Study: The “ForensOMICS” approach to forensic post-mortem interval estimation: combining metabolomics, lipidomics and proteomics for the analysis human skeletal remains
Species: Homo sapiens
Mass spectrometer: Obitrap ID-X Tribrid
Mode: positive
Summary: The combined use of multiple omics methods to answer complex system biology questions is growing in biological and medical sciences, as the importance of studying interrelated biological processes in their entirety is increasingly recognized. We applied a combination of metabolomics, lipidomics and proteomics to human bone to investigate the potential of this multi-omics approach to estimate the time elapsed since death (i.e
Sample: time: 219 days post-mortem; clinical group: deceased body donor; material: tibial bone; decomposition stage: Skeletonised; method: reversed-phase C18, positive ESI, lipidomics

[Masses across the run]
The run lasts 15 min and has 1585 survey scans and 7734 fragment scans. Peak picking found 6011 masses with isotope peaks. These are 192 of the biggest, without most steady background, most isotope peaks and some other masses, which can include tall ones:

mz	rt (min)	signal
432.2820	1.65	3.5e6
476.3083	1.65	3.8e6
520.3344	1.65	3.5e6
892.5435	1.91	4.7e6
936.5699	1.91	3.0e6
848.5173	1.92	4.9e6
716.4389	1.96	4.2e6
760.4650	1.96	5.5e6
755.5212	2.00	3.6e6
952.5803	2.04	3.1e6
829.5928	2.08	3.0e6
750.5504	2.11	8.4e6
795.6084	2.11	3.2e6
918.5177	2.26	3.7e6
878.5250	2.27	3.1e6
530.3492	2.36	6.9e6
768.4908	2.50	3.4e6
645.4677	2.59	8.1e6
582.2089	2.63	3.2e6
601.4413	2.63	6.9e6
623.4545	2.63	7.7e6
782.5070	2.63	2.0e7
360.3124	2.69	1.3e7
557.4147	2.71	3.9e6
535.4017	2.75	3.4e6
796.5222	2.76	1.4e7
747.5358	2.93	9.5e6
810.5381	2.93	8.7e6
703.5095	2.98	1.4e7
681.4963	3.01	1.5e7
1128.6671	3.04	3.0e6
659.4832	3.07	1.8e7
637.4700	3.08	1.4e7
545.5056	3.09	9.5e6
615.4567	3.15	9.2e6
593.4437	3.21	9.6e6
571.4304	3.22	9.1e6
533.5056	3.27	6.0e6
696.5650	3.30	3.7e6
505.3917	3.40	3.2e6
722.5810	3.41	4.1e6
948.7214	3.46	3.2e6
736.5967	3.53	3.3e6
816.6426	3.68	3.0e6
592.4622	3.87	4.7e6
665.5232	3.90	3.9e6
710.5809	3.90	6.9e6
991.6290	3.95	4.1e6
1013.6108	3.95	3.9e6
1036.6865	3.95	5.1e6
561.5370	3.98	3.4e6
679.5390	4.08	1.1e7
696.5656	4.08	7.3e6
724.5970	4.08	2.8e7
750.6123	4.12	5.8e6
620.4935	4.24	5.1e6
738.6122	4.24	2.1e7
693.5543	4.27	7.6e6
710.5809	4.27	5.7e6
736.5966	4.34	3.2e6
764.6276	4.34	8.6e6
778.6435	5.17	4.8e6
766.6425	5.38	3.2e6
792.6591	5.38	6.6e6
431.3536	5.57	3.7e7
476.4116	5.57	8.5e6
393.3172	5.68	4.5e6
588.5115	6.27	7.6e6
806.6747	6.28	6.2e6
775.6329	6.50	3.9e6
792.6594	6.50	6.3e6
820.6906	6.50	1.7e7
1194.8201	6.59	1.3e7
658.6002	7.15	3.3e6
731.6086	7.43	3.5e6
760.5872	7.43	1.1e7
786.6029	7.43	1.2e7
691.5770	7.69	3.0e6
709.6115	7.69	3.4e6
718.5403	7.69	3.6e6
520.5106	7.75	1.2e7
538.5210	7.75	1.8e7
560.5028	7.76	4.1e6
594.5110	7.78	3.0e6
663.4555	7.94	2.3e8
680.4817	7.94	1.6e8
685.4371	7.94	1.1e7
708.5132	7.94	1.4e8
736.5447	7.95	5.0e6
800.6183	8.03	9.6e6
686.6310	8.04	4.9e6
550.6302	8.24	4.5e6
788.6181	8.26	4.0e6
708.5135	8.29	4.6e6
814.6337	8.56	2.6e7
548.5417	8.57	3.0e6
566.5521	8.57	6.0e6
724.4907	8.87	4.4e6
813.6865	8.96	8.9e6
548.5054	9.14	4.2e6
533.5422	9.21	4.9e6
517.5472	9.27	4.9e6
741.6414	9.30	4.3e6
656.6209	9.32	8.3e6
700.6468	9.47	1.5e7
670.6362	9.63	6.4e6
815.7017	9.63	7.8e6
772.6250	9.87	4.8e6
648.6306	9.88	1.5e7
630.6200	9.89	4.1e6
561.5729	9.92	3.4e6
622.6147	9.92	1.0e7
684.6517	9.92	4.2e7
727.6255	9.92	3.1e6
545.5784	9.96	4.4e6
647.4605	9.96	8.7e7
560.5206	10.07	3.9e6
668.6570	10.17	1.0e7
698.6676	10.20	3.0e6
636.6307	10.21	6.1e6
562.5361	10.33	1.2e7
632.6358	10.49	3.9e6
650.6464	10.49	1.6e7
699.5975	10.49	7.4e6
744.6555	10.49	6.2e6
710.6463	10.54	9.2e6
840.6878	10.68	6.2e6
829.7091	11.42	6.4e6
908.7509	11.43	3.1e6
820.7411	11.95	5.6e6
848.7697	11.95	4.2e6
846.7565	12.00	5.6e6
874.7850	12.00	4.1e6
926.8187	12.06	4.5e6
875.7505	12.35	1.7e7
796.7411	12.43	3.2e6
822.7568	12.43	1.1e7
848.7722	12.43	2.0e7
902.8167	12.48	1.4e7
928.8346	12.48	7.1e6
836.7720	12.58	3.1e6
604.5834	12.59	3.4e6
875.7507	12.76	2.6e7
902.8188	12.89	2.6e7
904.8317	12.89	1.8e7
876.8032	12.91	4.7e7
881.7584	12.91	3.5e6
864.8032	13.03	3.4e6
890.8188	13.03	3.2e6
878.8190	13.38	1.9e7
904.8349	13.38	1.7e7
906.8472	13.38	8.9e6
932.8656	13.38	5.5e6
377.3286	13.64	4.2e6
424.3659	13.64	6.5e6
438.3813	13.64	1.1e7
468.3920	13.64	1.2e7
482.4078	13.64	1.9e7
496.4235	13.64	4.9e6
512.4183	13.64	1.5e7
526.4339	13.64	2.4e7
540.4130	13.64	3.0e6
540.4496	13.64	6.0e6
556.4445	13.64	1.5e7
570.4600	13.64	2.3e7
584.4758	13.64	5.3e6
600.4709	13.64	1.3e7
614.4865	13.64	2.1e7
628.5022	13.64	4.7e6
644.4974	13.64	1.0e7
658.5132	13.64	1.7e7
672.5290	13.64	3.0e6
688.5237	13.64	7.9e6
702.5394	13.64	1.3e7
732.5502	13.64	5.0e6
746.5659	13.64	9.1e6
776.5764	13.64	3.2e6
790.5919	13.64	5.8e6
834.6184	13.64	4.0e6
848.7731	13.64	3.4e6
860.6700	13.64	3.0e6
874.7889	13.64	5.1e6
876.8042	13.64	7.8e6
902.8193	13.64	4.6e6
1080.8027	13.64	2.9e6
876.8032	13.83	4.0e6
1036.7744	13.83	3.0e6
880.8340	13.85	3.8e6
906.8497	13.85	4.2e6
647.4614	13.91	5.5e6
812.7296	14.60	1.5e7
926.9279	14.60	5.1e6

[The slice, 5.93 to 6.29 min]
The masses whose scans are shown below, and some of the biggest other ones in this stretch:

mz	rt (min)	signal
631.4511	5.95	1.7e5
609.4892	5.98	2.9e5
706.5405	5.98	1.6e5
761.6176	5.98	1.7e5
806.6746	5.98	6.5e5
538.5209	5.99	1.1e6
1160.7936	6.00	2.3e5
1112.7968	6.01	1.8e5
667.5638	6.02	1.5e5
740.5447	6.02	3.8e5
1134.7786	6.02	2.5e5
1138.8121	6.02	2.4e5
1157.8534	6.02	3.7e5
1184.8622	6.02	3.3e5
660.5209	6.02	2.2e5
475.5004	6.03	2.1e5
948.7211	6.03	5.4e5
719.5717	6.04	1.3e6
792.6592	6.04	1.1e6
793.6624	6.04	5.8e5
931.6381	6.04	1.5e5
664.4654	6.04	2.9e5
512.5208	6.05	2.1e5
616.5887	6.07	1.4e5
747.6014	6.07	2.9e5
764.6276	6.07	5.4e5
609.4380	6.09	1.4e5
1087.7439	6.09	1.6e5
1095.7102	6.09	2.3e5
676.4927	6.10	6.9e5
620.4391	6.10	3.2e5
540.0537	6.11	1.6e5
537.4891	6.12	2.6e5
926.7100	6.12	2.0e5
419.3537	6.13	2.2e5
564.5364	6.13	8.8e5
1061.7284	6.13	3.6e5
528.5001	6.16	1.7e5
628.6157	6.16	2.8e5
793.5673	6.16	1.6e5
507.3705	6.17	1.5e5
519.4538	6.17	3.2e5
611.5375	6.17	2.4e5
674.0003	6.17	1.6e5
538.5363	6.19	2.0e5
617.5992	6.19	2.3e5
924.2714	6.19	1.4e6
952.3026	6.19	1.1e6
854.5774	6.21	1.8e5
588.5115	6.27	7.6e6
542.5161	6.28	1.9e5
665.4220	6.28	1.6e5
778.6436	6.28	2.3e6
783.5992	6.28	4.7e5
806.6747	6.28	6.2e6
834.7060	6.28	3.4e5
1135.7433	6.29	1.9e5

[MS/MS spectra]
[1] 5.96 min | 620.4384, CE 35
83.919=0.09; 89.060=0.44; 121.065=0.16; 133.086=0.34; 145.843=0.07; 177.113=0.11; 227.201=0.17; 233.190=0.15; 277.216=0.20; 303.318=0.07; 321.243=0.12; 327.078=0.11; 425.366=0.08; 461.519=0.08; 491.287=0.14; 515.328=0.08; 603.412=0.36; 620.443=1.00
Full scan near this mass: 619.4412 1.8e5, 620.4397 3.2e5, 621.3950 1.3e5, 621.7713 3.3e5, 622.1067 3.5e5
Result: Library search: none. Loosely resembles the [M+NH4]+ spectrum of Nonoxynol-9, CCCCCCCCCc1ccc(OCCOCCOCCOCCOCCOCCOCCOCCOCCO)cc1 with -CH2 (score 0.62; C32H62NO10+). No confident formula. Precursor loses NH3 to 603.412. Small ions: 121.065 C8H9O+, 89.060 C4H9O2+.

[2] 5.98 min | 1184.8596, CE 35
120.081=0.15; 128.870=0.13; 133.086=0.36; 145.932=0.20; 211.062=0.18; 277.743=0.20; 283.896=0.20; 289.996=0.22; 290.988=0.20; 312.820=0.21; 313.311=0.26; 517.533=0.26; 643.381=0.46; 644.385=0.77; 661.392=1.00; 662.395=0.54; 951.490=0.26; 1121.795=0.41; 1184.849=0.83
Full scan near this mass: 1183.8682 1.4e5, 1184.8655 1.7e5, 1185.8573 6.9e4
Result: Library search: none. No confident formula. Small ions: 120.081 C8H10N+.

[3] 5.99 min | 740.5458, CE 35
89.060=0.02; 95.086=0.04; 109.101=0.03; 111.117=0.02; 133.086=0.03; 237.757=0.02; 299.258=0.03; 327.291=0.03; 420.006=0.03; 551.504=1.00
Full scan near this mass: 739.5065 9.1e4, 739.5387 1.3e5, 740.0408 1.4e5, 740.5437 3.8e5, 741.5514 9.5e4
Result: phosphatidylglycerol (or its isomer BMP); PG 32:0; C38H75O10P; [M+NH4]+.
Fragment ions: 551.504 C35H67O4+

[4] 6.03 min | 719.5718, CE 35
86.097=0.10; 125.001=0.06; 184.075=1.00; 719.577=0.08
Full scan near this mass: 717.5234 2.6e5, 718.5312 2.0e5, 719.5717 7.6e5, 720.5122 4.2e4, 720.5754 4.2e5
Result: Likely formula C39H79N2O7P ([M+H]+, ion C39H80N2O7P+). Estimated probability 0.87.
Fragment ions: 719.577 C39H80N2O7P+ (precursor); 184.075 C12H10NO+; 125.001 C2H6O4P+; 86.097 C5H12N+

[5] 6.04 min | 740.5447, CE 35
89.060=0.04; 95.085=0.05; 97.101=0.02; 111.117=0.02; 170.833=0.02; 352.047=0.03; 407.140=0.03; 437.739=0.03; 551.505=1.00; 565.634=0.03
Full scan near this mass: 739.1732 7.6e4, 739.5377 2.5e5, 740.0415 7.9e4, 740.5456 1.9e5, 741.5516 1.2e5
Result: PG 32:0, C38H75O10P, [M+NH4]+; phosphatidylglycerol (or its isomer BMP) by its class-specific fragments.
Fragment ions: 551.505 C35H67O4+; 95.085 C7H11+

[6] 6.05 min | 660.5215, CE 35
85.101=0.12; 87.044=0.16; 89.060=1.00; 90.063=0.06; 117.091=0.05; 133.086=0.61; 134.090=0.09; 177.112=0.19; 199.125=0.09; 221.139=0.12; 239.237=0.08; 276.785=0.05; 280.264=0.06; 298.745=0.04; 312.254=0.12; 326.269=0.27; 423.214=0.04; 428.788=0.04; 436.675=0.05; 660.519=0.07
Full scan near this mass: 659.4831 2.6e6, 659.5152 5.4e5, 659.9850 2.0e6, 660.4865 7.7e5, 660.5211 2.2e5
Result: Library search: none. No confident formula. Small ions: 89.060 C4H9O2+, 87.044 C4H7O2+, 85.101 C6H13+. The spectrum may be mixed.

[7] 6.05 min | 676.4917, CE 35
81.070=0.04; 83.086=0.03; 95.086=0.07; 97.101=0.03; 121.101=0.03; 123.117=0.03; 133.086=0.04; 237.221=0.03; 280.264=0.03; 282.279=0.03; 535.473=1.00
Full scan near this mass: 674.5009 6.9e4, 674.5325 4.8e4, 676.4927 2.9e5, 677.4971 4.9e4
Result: Lipid: PE 31:1 (C36H70NO8P, [M+H]+).
Fragment ions: 535.473 C34H63O4+; 95.086 C7H11+

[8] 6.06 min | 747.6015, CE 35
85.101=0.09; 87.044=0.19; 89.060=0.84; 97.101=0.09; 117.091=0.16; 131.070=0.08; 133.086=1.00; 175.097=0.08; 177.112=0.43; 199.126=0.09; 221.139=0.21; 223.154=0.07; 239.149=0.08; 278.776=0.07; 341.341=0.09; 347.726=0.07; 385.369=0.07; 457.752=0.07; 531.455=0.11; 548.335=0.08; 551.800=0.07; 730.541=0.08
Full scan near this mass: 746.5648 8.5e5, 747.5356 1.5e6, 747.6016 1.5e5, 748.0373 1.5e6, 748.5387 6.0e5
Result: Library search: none. Candidate ion formulas, none certain: C42H83O10+ 0.26. Small ions: 131.070 C6H11O3+, 117.091 C6H13O2+, 97.101 C7H13+, 89.060 C4H9O2+, 87.044 C4H7O2+, 85.101 C6H13+. The spectrum may be mixed.

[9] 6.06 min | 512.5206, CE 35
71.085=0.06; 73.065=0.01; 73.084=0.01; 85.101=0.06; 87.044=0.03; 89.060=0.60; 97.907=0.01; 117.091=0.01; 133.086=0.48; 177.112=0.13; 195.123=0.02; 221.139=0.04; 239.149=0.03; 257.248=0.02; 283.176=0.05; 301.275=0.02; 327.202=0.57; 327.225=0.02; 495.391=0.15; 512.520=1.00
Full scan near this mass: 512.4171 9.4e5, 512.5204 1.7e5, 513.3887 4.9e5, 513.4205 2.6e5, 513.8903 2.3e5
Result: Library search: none. No confident formula. Small ions: 89.060 C4H9O2+, 87.044 C4H7O2+, 85.101 C6H13+, 71.085 C5H11+. The spectrum may be mixed.

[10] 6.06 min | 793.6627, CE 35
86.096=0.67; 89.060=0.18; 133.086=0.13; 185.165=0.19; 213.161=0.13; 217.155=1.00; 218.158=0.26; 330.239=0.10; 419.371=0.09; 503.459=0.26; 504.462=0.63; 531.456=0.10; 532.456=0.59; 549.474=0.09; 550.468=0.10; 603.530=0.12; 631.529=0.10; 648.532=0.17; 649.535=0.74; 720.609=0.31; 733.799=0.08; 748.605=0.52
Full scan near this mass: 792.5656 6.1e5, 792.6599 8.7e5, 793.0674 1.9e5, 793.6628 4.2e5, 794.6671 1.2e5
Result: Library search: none. No confident formula. Precursor loses C2H7N to 748.605. Small ions: 89.060 C4H9O2+, 86.096 C5H12N+.

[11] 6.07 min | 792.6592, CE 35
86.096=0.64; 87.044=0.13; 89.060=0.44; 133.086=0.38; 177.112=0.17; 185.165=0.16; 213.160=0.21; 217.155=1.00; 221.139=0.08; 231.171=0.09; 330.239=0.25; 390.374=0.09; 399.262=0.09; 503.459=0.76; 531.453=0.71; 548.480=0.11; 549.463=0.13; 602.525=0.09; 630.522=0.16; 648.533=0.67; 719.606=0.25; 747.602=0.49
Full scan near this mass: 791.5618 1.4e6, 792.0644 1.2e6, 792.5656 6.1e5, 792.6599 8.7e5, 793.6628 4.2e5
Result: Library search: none. No confident formula. Precursor loses C2H7N to 747.602. Small ions: 89.060 C4H9O2+, 87.044 C4H7O2+, 86.096 C5H12N+. The spectrum may be mixed.

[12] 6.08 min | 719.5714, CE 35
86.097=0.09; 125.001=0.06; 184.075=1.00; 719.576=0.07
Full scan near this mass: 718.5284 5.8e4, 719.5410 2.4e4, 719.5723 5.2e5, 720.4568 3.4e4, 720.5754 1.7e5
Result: Likely formula C39H79N2O7P ([M+H]+, ion C39H80N2O7P+). Estimated probability 0.91.
Fragment ions: 719.576 C39H80N2O7P+ (precursor); 184.075 C12H10NO+; 125.001 C2H6O4P+; 86.097 C5H12N+

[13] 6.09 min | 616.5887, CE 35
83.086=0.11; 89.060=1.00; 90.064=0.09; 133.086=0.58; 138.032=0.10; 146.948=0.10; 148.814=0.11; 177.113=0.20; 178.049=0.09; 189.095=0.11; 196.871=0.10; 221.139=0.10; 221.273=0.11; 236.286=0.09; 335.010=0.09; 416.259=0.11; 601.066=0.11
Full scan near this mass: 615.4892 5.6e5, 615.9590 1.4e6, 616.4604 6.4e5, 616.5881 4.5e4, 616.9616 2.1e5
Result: Tentative composition C37H78NO5+. Estimated probability 0.55. The spectrum may be mixed.
Fragment ions: 83.086 C6H11+

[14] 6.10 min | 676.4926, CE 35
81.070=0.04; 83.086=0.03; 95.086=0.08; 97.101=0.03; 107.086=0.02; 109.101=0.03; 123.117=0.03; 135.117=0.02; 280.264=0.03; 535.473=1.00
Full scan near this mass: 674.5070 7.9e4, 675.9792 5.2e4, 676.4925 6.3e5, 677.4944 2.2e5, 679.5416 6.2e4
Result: PE 31:1, C36H70NO8P, [M+H]+; phosphatidylethanolamine by its class-specific fragments. Only the total of carbons and double bonds is known.
Fragment ions: 535.473 C34H63O4+; 95.086 C7H11+; 81.070 C6H9+

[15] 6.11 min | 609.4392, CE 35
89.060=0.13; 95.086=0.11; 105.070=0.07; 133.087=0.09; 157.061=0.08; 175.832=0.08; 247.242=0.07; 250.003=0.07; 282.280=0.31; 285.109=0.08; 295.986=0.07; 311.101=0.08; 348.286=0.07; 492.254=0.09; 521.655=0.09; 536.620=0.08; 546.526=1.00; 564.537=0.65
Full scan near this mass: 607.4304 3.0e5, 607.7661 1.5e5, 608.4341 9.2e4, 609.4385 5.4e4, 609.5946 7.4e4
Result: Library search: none. No confident formula. Small ions: 157.061 C6H9N2O3+, 105.070 C8H9+, 95.086 C7H11+, 89.060 C4H9O2+. The spectrum may be mixed.

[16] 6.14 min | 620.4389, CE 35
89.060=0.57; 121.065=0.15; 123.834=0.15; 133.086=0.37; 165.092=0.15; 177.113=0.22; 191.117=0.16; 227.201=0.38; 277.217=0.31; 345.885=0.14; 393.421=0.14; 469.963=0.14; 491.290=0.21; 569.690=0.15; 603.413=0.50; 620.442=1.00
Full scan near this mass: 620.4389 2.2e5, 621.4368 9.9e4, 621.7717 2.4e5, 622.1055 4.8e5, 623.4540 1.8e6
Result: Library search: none. No confident formula. Small ions: 121.065 C8H9O+, 89.060 C4H9O2+.

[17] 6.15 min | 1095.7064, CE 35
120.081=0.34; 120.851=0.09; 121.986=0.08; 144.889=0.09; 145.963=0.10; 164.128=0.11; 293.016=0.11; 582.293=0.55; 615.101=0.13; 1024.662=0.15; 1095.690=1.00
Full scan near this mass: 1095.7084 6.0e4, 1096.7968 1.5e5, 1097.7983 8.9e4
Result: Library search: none. No confident formula. Small ions: 164.128 C7H18NO3+, 120.081 C8H10N+.

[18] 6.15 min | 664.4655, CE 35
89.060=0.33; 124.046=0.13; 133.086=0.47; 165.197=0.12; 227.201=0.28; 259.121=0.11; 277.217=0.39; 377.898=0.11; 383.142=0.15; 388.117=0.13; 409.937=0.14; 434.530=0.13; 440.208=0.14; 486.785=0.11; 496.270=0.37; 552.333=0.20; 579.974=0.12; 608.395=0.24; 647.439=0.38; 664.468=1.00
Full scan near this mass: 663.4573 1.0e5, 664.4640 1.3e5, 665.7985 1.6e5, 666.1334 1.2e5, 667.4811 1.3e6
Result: Tentative composition C34H66NO11+. The call may need more than this one scan. Estimated probability 0.61.
Fragment ions: 664.468 C34H66NO11+ (precursor); 647.439 C34H63O11+ (NH3 lost); 277.217 C18H29O2+; 259.121 C15H17NO3+•; 227.201 C14H27O2+; 89.060 C4H9O2+

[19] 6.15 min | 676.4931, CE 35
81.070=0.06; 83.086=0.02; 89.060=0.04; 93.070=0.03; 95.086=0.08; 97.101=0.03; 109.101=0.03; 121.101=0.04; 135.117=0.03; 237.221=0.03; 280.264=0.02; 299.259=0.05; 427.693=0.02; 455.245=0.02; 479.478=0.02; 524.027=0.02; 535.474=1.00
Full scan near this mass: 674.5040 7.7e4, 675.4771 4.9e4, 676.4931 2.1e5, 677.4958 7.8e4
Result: Level 3: PE 31:1 | C36H70NO8P | [M+H]+.
Fragment ions: 535.474 C34H63O4+; 299.259 C18H35O3+; 121.101 C9H13+; 95.086 C7H11+; 81.070 C6H9+

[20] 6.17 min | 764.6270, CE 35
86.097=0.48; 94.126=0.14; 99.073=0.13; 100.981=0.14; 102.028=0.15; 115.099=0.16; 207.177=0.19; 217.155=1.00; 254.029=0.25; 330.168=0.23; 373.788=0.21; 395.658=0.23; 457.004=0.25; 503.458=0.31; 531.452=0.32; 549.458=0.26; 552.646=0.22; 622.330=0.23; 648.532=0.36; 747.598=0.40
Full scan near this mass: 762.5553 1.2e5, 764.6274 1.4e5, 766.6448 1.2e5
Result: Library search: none. No confident formula. Precursor loses NH3 to 747.598. Small ions: 86.097 C5H12N+.

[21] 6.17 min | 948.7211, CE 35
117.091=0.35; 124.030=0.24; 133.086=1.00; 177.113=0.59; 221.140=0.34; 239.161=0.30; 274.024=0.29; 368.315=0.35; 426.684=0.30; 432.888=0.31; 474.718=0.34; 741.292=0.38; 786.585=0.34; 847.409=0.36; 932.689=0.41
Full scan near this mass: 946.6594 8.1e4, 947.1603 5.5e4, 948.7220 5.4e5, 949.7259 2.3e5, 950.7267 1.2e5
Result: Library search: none. No confident formula. Small ions: 117.091 C6H13O2+.

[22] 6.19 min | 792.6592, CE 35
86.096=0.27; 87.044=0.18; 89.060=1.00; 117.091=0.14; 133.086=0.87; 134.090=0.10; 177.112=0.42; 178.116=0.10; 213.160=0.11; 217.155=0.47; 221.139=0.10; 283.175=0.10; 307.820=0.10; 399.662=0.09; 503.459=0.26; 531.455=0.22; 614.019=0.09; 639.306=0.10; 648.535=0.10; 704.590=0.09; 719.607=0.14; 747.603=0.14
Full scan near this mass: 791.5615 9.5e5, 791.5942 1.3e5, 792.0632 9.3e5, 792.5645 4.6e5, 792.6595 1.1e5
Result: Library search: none. No confident formula. Small ions: 117.091 C6H13O2+, 89.060 C4H9O2+, 87.044 C4H7O2+, 86.096 C5H12N+. The spectrum may be mixed.

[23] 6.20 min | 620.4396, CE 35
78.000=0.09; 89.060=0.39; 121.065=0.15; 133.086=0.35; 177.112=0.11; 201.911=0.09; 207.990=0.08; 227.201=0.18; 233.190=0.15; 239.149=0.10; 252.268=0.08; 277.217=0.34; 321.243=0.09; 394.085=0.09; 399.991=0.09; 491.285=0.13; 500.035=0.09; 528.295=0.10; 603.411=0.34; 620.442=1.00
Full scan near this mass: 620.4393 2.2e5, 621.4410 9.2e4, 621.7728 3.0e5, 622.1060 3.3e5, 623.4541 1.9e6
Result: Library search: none. No confident formula. Precursor loses NH3 to 603.411. Small ions: 121.065 C8H9O+, 89.060 C4H9O2+.

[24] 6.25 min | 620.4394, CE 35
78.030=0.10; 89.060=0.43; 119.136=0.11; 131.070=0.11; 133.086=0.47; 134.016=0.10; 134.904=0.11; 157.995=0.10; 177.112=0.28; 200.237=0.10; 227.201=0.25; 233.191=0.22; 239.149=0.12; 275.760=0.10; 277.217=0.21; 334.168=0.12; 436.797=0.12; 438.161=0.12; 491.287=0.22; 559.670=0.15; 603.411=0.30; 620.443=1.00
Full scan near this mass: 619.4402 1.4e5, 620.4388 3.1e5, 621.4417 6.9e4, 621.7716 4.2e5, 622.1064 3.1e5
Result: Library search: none. No confident formula. Precursor loses NH3 to 603.411. Small ions: 131.070 C6H11O3+, 89.060 C4H9O2+.

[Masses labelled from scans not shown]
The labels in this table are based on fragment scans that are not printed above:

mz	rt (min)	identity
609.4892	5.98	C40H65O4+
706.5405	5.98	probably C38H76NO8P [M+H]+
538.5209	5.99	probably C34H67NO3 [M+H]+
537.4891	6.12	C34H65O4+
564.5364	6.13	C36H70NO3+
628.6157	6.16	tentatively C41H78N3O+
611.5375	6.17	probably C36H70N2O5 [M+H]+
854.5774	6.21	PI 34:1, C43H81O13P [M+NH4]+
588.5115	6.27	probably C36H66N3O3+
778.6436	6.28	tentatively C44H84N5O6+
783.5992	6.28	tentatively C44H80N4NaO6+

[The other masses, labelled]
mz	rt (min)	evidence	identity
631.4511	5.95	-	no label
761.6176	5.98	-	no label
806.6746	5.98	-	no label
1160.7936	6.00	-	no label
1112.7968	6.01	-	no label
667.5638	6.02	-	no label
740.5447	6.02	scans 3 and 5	PG 32:0 or its isomer BMP, C38H75O10P [M+NH4]+
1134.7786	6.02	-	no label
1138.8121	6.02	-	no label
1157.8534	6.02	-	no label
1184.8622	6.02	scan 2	no label
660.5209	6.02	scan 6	no label
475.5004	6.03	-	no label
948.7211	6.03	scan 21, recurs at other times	no label (perhaps background, or a peak's tail)
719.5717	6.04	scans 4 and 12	probably C39H79N2O7P [M+H]+
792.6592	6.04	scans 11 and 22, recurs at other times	no label (perhaps background, or a peak's tail)
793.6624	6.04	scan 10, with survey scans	probably an isotope peak of 792.6592
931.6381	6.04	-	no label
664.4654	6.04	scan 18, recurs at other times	tentatively C34H66NO11+ (perhaps background, or a peak's tail)
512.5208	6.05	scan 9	no label
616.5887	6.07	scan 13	tentatively C37H78NO5+ (the spectrum may be mixed)
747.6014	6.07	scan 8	no label
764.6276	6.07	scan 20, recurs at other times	no label (perhaps background, or a peak's tail)
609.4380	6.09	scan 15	no label
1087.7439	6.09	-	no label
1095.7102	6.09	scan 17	no label
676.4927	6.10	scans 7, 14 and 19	PE 31:1, C36H70NO8P [M+H]+
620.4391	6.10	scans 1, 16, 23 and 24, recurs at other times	no label (perhaps background, or a peak's tail)
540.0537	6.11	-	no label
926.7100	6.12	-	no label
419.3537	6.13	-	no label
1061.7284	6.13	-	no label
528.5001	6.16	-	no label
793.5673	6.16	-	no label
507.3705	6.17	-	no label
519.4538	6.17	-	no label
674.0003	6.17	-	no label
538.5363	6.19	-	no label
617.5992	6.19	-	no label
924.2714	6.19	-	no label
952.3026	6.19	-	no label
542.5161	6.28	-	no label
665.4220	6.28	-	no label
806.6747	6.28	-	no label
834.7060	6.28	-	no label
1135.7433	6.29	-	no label